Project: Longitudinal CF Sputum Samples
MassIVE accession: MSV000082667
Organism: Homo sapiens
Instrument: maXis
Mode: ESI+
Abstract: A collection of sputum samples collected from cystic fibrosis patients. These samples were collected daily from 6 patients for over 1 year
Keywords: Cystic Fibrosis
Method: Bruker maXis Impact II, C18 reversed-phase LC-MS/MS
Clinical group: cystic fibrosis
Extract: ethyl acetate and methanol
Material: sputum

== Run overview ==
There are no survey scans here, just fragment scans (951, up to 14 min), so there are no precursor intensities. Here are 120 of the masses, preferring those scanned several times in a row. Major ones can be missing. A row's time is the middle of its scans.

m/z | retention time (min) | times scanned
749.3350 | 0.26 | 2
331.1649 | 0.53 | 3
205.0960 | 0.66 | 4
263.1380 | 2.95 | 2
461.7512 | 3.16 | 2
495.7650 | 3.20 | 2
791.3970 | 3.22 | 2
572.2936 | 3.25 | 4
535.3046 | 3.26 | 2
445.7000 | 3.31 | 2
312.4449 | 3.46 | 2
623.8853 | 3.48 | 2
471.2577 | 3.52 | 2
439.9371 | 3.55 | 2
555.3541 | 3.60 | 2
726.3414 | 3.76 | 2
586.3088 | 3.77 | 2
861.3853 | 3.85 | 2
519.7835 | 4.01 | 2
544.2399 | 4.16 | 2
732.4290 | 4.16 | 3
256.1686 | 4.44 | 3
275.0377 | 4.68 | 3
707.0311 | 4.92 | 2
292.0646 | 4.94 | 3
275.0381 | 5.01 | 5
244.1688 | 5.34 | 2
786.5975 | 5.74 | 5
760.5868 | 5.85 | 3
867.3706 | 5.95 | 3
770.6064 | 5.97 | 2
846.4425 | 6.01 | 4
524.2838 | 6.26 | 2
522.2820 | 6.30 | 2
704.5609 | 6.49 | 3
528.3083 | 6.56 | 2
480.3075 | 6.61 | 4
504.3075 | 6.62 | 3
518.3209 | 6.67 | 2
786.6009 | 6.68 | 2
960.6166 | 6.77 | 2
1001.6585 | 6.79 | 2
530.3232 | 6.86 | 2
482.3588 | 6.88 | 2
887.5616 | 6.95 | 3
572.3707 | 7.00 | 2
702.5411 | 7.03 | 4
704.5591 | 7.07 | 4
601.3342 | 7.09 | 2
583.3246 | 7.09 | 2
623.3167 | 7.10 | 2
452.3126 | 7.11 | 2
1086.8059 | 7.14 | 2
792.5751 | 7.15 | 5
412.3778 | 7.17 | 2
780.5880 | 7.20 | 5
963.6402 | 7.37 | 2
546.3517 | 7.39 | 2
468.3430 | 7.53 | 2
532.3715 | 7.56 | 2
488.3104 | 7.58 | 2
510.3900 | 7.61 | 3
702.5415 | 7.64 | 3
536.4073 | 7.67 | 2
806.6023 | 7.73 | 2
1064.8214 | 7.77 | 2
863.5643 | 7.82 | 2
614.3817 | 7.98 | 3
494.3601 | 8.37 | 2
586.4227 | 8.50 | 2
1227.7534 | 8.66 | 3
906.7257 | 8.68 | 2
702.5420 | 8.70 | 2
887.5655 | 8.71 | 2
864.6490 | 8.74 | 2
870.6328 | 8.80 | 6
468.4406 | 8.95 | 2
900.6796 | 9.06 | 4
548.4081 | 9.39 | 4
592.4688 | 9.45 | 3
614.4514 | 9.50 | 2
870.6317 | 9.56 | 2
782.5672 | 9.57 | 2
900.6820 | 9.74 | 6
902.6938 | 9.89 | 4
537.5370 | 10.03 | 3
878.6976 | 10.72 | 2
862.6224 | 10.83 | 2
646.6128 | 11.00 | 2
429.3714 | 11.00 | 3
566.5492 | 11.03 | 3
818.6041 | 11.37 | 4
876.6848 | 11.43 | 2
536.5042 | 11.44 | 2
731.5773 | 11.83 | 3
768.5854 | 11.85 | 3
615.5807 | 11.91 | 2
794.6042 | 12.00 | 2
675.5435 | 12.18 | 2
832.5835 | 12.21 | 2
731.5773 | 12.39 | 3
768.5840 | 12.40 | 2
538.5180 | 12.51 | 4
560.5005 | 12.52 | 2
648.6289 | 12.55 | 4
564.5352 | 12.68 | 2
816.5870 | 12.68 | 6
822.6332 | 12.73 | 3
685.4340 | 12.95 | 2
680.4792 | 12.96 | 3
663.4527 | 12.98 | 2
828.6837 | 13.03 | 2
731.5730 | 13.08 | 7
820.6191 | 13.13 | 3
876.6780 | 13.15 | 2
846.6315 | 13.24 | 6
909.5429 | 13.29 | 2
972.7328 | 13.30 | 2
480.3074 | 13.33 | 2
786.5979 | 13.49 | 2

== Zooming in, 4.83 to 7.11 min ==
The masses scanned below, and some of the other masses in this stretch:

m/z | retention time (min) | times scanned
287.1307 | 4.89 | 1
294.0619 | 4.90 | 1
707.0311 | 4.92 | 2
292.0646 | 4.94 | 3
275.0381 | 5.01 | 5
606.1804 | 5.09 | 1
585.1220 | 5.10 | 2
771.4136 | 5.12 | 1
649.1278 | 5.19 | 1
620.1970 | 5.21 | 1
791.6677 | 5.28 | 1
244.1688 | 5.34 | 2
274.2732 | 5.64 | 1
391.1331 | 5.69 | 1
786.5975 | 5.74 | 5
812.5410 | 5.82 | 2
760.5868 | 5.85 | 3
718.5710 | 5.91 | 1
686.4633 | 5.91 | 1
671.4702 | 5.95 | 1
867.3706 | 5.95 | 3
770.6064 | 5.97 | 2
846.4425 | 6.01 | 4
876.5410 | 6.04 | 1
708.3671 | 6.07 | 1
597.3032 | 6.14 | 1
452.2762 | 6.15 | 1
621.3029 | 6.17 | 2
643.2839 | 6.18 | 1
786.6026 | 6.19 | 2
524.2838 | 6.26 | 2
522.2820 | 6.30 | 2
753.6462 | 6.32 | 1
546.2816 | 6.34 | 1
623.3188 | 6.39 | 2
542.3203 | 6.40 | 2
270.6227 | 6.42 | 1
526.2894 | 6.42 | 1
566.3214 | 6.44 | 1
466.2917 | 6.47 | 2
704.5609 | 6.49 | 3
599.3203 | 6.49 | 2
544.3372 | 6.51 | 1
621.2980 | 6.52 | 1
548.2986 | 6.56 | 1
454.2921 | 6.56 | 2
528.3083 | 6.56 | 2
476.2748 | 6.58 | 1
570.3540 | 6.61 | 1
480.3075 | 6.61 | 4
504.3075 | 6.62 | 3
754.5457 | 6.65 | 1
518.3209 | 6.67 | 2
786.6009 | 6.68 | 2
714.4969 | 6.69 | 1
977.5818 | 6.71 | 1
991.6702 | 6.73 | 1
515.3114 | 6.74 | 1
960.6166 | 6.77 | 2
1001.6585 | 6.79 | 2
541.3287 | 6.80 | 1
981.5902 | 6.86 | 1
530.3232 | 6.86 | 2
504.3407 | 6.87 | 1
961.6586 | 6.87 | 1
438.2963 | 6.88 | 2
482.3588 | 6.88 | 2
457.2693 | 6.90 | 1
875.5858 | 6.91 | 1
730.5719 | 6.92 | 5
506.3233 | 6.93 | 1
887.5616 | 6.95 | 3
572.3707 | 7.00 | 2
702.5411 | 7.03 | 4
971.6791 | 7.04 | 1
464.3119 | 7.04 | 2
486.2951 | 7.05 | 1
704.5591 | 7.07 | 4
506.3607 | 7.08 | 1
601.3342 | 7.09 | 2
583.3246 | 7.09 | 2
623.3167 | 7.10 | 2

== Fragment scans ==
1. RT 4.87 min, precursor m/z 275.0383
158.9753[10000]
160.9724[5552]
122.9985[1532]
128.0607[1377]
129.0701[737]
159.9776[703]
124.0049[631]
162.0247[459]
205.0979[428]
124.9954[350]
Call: Ion formula probably C16H13Cl2+.
Annotated peaks:
- 122.9985 C7H4Cl+
- 128.0607 C10H8+•
- 158.9753 C7H5Cl2+
- 205.0979 C16H13+ loss of Cl2

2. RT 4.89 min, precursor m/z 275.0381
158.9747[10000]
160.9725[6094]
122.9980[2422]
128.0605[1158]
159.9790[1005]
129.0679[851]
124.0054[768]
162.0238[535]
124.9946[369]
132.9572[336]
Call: Ion formula probably C16H13Cl2+.
Annotated peaks:
- 122.9980 C7H4Cl+
- 128.0605 C10H8+•
- 129.0679 C10H9+
- 158.9747 C7H5Cl2+

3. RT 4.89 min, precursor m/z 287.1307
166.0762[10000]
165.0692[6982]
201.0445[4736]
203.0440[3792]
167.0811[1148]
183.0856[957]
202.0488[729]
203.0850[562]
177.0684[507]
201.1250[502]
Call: [M+H]+ of C17H19ClN2, probably 1-[(4-Chlorophenyl)phenylmethyl]piperazine, Clc1ccc(C(c2ccccc2)N2CCNCC2)cc1.
Chance of each structure for C17H19ClN2 [M+H]+:
- 1-[(4-Chlorophenyl)phenylmethyl]piperazine, Clc1ccc(C(c2ccccc2)N2CCNCC2)cc1 (85%)
- not listed (15%)
Annotated peaks:
- 165.0692 C13H9+
- 166.0762 C13H10+•
- 201.0445 C13H10Cl+ (piece *C(c1ccccc1)c1ccc(Cl)cc1)

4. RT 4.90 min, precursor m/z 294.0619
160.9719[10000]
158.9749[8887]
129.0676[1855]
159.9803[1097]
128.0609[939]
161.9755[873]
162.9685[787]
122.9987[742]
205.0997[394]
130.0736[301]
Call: Ion formula probably C16H16Cl2N+. The selected precursor is its M+2 isotope peak.

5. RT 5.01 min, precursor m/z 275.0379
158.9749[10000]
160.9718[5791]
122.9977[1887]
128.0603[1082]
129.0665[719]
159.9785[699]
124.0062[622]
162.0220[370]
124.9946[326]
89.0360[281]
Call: Ion formula probably C16H13Cl2+.
Annotated peaks:
- 122.9977 C7H4Cl+
- 128.0603 C10H8+•
- 158.9749 C7H5Cl2+

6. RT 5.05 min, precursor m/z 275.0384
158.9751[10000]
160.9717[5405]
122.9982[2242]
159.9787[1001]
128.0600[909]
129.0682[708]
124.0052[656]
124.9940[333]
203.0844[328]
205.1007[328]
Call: Ion formula probably C16H13Cl2+.
Annotated peaks:
- 122.9982 C7H4Cl+
- 129.0682 C10H9+
- 158.9751 C7H5Cl2+

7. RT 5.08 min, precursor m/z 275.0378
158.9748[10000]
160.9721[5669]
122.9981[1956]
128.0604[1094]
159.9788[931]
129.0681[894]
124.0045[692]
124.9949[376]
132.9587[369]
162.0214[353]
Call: Ion formula probably C16H13Cl2+.
Annotated peaks:
- 122.9981 C7H4Cl+
- 128.0604 C10H8+•
- 129.0681 C10H9+
- 158.9748 C7H5Cl2+

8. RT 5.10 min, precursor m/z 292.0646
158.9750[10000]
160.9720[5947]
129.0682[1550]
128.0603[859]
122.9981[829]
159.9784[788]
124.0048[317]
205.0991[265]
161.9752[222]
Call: Composition C16H16Cl2N+; not identified further.
Annotated peaks:
- 122.9981 C7H4Cl+
- 129.0682 C10H9+
- 158.9750 C7H5Cl2+

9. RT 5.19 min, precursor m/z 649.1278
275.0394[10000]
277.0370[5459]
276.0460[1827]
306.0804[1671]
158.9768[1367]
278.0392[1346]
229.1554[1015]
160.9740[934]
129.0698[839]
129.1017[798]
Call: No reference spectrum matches. No formula scored well. Fragments with one fitting formula: 129.1017 C6H13N2O+, 129.0698 C10H9+.

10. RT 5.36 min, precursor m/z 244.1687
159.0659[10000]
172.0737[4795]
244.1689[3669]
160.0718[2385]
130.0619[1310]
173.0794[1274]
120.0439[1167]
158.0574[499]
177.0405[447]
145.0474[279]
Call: Ion C16H22NO+, likely [M+H]+ of C16H21NO; structure open. A better scan would help confirm this.
Chance of each structure for C16H21NO [M+H]+:
- HHQ, CCCCCCCc1cc(=O)c2ccccc2[nH]1 (29%)
- 2-(5-methylhexyl)-1H-quinolin-4-one, CC(C)CCCCc1cc(=O)c2ccccc2[nH]1 (8%)
- not listed (63%)
Annotated peaks:
- 120.0439 C7H6NO+
- 158.0574 C10H8NO+ loss of C6H14
- 159.0659 C10H9NO+•
- 172.0737 C11H10NO+ loss of C5H12
- 244.1689 C16H22NO+ precursor

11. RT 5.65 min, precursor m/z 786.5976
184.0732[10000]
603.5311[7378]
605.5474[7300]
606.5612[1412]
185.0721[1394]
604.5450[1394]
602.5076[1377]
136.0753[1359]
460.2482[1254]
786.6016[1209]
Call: Ion formula probably C44H85NO8P+.
Annotated peaks:
- 136.0753 C8H10NO+
- 602.5076 C38H68NO4+
- 603.5311 C39H71O4+
- 786.6016 C44H85NO8P+ precursor

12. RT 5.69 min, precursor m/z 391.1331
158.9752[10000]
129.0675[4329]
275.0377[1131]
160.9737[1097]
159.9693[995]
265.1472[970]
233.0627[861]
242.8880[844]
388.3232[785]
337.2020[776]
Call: Ion C21H25Cl2N2O+, likely [M+H]+ of C21H24Cl2N2O; structure open.
Annotated peaks:
- 129.0675 C10H9+
- 158.9752 C7H5Cl2+
- 159.9693 C6H4Cl2N+
- 275.0377 C16H13Cl2+

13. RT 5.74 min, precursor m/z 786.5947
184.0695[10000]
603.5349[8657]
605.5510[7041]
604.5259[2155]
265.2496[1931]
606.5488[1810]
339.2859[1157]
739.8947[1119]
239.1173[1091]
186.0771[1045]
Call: Ion formula probably C44H85NO8P+.

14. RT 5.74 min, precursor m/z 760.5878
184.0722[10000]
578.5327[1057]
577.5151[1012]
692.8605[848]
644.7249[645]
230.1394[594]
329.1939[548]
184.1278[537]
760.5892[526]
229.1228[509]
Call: Tentatively the lipid PC 34:1 (C42H82NO8P, [M+H]+). A better scan would help confirm this.
Annotated peaks:
- 577.5151 C37H69O4+

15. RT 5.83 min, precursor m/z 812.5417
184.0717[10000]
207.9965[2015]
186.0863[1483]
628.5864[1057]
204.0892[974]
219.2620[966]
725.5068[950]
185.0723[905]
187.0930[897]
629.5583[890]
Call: Probably PC 36:5;O2, C44H78NO10P, as [M+H]+.
Annotated peaks:
- 186.0863 C5H17NO4P+
- 725.5068 C41H74O8P+ loss of C3H5NO2

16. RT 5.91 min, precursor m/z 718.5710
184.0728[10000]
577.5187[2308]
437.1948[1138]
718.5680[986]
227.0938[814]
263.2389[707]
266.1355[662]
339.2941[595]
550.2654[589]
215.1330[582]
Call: Lipid: PC O-32:1 (C40H80NO7P, [M+H]+).
Annotated peaks:
- 266.1355 C14H20NO4+
- 718.5680 C40H81NO7P+ precursor

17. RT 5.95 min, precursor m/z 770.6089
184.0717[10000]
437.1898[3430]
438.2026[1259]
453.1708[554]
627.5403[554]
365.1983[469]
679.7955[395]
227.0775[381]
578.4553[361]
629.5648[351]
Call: Tentatively the lipid PC O-36:3 (C44H84NO7P, [M+H]+). A better scan would help confirm this.
Annotated peaks:
- 627.5403 C38H76O4P+

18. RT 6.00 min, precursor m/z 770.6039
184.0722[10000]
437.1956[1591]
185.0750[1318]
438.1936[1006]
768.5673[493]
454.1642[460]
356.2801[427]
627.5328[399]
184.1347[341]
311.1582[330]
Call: Ion C44H85NO7P+, likely [M+H]+ of C44H84NO7P; structure open.

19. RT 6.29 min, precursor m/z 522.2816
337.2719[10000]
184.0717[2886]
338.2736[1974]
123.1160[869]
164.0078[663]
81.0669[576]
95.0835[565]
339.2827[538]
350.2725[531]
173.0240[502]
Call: [M+H]+ of LPS 18:2, C24H44NO9P.
Annotated peaks:
- 95.0835 C7H11+
- 123.1160 C9H15+
- 337.2719 C21H37O3+

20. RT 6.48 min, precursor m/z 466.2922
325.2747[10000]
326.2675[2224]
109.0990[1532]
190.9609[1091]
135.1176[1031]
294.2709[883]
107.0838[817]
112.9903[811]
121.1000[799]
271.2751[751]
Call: Composition C22H45NO7P+; not identified further.

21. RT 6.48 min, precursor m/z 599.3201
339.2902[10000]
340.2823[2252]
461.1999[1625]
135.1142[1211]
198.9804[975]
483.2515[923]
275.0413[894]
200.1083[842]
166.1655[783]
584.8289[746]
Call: Composition C27H52O12P+; not identified further. A better scan would help confirm this.

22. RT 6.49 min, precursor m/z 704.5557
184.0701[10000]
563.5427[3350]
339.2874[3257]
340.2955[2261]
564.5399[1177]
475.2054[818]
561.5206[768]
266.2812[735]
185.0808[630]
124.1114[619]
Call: Composition C39H79NO7P+; not identified further.
Annotated peaks:
- 124.1114 C8H14N+
- 266.2812 C18H36N+
- 339.2874 C21H39O3+
- 340.2955 C24H38N+
- 561.5206 C37H69O3+

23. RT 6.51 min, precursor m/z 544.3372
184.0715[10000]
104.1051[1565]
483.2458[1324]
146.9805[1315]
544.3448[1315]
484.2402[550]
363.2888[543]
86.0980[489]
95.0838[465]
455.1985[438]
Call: Tentatively the lipid LPC 20:4 (C28H50NO7P, [M+H]+).
Annotated peaks:
- 95.0838 C7H11+
- 104.1051 C5H14NO+

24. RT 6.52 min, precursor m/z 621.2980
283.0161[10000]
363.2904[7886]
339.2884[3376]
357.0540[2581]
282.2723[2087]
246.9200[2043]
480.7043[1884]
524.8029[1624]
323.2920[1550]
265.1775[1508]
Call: Tentatively the lipid LPI 18:1 (C27H51O12P, [M+Na]+).

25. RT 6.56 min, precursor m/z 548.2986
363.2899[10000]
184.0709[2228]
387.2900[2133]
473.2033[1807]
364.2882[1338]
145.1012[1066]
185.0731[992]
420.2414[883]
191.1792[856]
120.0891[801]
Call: Ion formula probably C26H47NO9P+.

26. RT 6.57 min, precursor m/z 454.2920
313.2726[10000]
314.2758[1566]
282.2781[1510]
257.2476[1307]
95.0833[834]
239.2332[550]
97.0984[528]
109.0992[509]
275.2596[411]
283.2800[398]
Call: Level 3: LPE 16:0 | C21H44NO7P | [M+H]+.
Annotated peaks:
- 109.0992 C8H13+
- 239.2332 C16H31O+
- 282.2781 C18H36NO+
- 313.2726 C19H37O3+

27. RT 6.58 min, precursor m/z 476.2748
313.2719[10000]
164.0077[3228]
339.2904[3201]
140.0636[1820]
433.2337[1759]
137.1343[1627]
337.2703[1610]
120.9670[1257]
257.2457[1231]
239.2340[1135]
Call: Comes out with scan 26, and together they fit one molecule, C21H44NO7P, as [M+H]+ there and [M+Na]+ here. Tentatively the lipid LPE 16:0 (C21H44NO7P, [M+Na]+).
Annotated peaks:
- 120.9670 C2H2O4P+
- 164.0077 C2H8NNaO4P+
- 239.2340 C16H31O+
- 257.2457 C16H33O2+
- 313.2719 C19H37O3+

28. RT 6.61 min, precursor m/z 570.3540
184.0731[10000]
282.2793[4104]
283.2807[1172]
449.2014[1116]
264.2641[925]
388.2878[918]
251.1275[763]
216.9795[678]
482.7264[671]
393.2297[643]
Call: Tentatively the lipid LPC 22:5 (C30H52NO7P, [M+H]+).
Annotated peaks:
- 264.2641 C18H34N+

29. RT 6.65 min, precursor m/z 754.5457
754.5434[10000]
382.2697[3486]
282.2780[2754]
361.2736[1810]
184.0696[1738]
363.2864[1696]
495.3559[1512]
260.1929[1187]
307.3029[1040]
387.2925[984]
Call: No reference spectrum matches. No formula scored well.

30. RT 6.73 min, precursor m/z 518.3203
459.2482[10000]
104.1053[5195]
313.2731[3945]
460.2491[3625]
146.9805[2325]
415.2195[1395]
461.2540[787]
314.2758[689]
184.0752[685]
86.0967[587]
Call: Composition C24H50NNaO7P+; not identified further.
Annotated peaks:
- 86.0967 C5H12N+
- 104.1053 C5H14NO+
- 146.9805 C2H5NaO4P+
- 415.2195 C19H37NaO6P+

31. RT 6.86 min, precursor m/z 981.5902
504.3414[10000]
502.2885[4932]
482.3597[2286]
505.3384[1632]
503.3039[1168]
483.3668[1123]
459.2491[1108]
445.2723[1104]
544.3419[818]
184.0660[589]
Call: Ion formula probably C46H92N2NaO14P2+. This ion alone may not settle the call.

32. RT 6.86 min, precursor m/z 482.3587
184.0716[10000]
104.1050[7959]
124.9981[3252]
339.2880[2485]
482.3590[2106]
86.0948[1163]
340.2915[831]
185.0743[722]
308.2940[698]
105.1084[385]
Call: [M+H]+ of C24H52NO6P. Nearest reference: LPC O-16:0; the fit is partial.
Annotated peaks:
- 86.0948 C5H12N+
- 104.1050 C5H14NO+
- 124.9981 C2H6O4P+
- 482.3590 C24H53NO6P+ precursor

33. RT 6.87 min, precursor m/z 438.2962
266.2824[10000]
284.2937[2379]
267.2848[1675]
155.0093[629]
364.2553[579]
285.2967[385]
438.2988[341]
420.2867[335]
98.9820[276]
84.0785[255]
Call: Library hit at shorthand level: LPE O-16:1 | C21H44NO6P | [M+H]+.
Annotated peaks:
- 155.0093 C3H8O5P+
- 266.2824 C18H36N+
- 284.2937 C18H38NO+
- 364.2553 C18H39NO4P+ loss of C3H6O2
- 420.2867 C21H43NO5P+ loss of H2O
- 438.2988 C21H45NO6P+ precursor

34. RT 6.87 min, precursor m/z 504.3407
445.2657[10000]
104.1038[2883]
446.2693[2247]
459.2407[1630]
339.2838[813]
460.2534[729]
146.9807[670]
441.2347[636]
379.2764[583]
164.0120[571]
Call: Comes out with scan 32, and together they fit one molecule, C24H52NO6P, as [M+H]+ there and [M+Na]+ here. Tentatively the lipid LPC O-16:0 (C24H52NO6P, [M+Na]+).
Annotated peaks:
- 146.9807 C2H5NaO4P+
- 445.2657 C21H43NaO6P+ loss of C3H9N

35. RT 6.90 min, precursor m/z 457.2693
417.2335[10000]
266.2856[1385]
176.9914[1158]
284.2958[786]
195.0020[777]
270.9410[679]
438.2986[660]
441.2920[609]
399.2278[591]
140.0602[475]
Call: Ion formula probably C29H36F3O+.
Chance of each structure for C29H35F3O [M+H]+:
- C=CCOC(=C)C(F)=C(F)C(=C)C(=C)C=CC(=C)C(=C)C(F)=CC(=C)C(C)=CCC(C)CC (7%)
- C=CCOC(=C)C(F)=C(F)C(=C)C(=C)C=CC(=C)C(=C)C(F)=CC(=C)C(C)CCC(C)C=C (5%)
- C=CCOC(=C)C(F)=C(F)C(=C)C(=C)C=CC(=C)C(=C)C=C(F)C(=C)C(C)CCC(C)C=C (3%)
- not listed (85%)
Annotated peaks:
- 399.2278 C26H30F3+ loss of C3H6O
- 417.2335 C26H32F3O+ loss of C3H4

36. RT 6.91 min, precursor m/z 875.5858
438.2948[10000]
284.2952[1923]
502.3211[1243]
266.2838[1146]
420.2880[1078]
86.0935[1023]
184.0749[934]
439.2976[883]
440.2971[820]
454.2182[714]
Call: Comes out with scan 33, and together they fit one molecule, C21H44NO6P, as [M+H]+ there and [2M+H]+ here. So this ion is probably C42H89N2O12P2+.
Annotated peaks:
- 266.2838 C18H36N+

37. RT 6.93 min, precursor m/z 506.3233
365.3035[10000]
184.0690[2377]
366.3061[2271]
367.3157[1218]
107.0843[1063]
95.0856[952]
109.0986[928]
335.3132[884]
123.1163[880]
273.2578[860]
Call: Ion formula probably C25H49NO7P+.
Annotated peaks:
- 95.0856 C7H11+
- 107.0843 C8H11+
- 123.1163 C9H15+
- 365.3035 C23H41O3+
- 367.3157 C23H43O3+

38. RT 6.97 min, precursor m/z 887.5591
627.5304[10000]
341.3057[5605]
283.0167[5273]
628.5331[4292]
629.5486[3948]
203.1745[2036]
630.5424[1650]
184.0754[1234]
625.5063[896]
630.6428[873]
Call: Ion C47H84O13P+, likely [M+H]+ of C47H83O13P; structure open.
Annotated peaks:
- 283.0167 C8H12O9P+
- 627.5304 C41H71O4+
- 629.5486 C41H73O4+

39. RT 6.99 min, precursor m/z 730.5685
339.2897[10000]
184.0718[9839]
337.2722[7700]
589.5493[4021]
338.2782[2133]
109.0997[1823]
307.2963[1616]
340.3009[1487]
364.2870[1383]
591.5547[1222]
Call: Ion formula probably C41H81NO7P+.
Annotated peaks:
- 109.0997 C8H13+
- 307.2963 C21H39O+
- 337.2722 C21H37O3+
- 339.2897 C24H37N+•
- 589.5493 C39H73O3+

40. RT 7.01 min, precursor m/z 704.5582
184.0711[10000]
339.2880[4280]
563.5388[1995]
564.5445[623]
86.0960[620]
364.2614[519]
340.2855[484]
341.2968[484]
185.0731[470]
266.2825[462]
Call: Ion formula probably C39H79NO7P+.
Annotated peaks:
- 86.0960 C5H12N+
- 266.2825 C18H36N+
- 339.2880 C21H39O3+
- 364.2614 C25H34NO+
- 563.5388 C37H71O3+

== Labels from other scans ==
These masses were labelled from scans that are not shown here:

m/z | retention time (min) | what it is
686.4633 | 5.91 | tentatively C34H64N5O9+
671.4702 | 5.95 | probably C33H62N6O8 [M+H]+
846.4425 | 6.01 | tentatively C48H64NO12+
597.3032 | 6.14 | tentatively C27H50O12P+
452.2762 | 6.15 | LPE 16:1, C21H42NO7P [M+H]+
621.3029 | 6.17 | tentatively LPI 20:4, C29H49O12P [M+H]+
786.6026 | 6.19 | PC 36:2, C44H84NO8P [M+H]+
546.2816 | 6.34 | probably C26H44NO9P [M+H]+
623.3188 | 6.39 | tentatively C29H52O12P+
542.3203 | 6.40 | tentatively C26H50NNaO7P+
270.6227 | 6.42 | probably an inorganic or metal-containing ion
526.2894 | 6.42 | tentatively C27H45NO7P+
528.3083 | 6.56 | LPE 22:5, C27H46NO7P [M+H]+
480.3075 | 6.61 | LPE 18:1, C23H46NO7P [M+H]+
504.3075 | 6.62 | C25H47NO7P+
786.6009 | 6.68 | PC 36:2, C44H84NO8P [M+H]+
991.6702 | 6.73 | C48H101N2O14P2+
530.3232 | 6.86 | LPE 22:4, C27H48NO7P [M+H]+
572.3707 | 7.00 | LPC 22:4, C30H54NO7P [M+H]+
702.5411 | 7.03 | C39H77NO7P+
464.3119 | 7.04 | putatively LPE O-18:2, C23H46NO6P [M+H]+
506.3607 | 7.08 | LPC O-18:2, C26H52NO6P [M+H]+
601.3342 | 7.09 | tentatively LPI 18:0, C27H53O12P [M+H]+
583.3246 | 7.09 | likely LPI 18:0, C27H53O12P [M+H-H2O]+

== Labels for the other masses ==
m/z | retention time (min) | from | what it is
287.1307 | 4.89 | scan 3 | likely 1-[(4-Chlorophenyl)phenylmethyl]piperazine, C17H19ClN2 [M+H]+
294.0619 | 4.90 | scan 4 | perhaps an isotope peak of C16H16Cl2N+
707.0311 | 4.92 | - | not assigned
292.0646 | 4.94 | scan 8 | C16H16Cl2N+
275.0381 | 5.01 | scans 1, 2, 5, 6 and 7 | tentatively C16H13Cl2+
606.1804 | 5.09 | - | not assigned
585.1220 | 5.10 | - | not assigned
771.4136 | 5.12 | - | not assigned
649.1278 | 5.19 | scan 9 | not assigned
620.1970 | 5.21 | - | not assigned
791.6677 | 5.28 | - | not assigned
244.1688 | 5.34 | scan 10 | probably C16H21NO [M+H]+
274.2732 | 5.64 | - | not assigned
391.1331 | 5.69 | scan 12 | probably C21H24Cl2N2O [M+H]+
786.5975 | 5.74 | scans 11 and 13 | tentatively C44H85NO8P+
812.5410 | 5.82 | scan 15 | likely PC 36:5;O2, C44H78NO10P [M+H]+
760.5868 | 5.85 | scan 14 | tentatively PC 34:1, C42H82NO8P [M+H]+
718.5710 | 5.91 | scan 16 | PC O-32:1, C40H80NO7P [M+H]+
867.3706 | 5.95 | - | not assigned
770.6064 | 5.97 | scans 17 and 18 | tentatively PC O-36:3, C44H84NO7P [M+H]+
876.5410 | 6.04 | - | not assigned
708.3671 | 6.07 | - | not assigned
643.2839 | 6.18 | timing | probably [M+Na]+ of the molecule that gives 621.3029 (tentatively LPI 20:4)
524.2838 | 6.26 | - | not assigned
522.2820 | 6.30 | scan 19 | LPS 18:2, C24H44NO9P [M+H]+
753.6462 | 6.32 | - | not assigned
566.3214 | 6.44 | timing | probably [M+Na]+ of the molecule that gives 544.3372 (tentatively LPC 20:4)
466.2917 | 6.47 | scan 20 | probably C22H45NO7P+
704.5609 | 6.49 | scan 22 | C39H79NO7P+
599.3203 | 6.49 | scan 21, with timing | probably [M+H]+ of the molecule that gives 621.2980 (tentatively LPI 18:1)
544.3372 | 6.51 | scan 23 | tentatively LPC 20:4, C28H50NO7P [M+H]+
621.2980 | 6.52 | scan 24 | tentatively LPI 18:1, C27H51O12P [M+Na]+
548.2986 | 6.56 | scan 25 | tentatively C26H47NO9P+
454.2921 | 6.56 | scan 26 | LPE 16:0, C21H44NO7P [M+H]+
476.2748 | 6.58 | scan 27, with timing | probably [M+Na]+ of the molecule that gives 454.2921 (LPE 16:0)
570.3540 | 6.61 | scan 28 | tentatively LPC 22:5, C30H52NO7P [M+H]+
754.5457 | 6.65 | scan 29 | not assigned
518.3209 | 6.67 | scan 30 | C24H50NNaO7P+
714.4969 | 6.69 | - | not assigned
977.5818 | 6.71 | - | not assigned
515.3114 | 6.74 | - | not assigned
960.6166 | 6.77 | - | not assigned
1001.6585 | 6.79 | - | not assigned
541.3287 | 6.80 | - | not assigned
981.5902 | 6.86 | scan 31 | tentatively C46H92N2NaO14P2+
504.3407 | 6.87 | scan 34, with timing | probably [M+Na]+ of the molecule that gives 482.3588 (tentatively LPC O-16:0 or an isomer)
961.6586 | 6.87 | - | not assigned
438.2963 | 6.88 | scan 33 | putatively LPE O-16:1, C21H44NO6P [M+H]+
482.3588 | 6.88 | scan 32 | tentatively LPC O-16:0 or an isomer, C24H52NO6P [M+H]+
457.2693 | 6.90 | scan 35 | tentatively C29H36F3O+
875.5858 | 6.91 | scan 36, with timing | probably [2M+H]+ of the molecule that gives 438.2963 (putatively LPE O-16:1)
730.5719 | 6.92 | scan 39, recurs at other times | tentatively C41H81NO7P+ (perhaps background, or a peak's tail)
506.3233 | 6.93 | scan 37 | tentatively C25H49NO7P+
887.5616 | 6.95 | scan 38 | probably C47H83O13P [M+H]+
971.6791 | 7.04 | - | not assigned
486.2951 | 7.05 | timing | probably [M+Na]+ of the molecule that gives 464.3119 (putatively LPE O-18:2)
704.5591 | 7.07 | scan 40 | tentatively C39H79NO7P+
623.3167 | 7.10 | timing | probably [M+Na]+ of the molecule that gives 601.3342 (tentatively LPI 18:0)

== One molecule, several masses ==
- At 6.17 min, 2 masses probably come from one molecule, tentatively LPI 20:4 (C29H49O12P): 621.3029 [M+H]+ and 643.2839 [M+Na]+.
- At 6.51 min, 2 masses probably come from one molecule, tentatively LPC 20:4 (C28H50NO7P): 544.3372 [M+H]+ and 566.3214 [M+Na]+.
- At 6.52 min, 2 masses probably come from one molecule, tentatively LPI 18:1 (C27H51O12P): 621.2980 [M+Na]+ and 599.3203 [M+H]+.
- At 6.56 min, 2 masses probably come from one molecule, LPE 16:0 (C21H44NO7P): 454.2921 [M+H]+ and 476.2748 [M+Na]+.
- At 6.88 min, 2 masses probably come from one molecule, putatively LPE O-16:1 (C21H44NO6P): 438.2963 [M+H]+ and 875.5858 [2M+H]+.
- At 6.88 min, 2 masses probably come from one molecule, tentatively LPC O-16:0 or an isomer (C24H52NO6P): 482.3588 [M+H]+ and 504.3407 [M+Na]+.
- At 7.04 min, 2 masses probably come from one molecule, putatively LPE O-18:2 (C23H46NO6P): 464.3119 [M+H]+ and 486.2951 [M+Na]+.
- At 7.09 min, 2 masses probably come from one molecule, tentatively LPI 18:0 (C27H53O12P): 601.3342 [M+H]+ and 623.3167 [M+Na]+.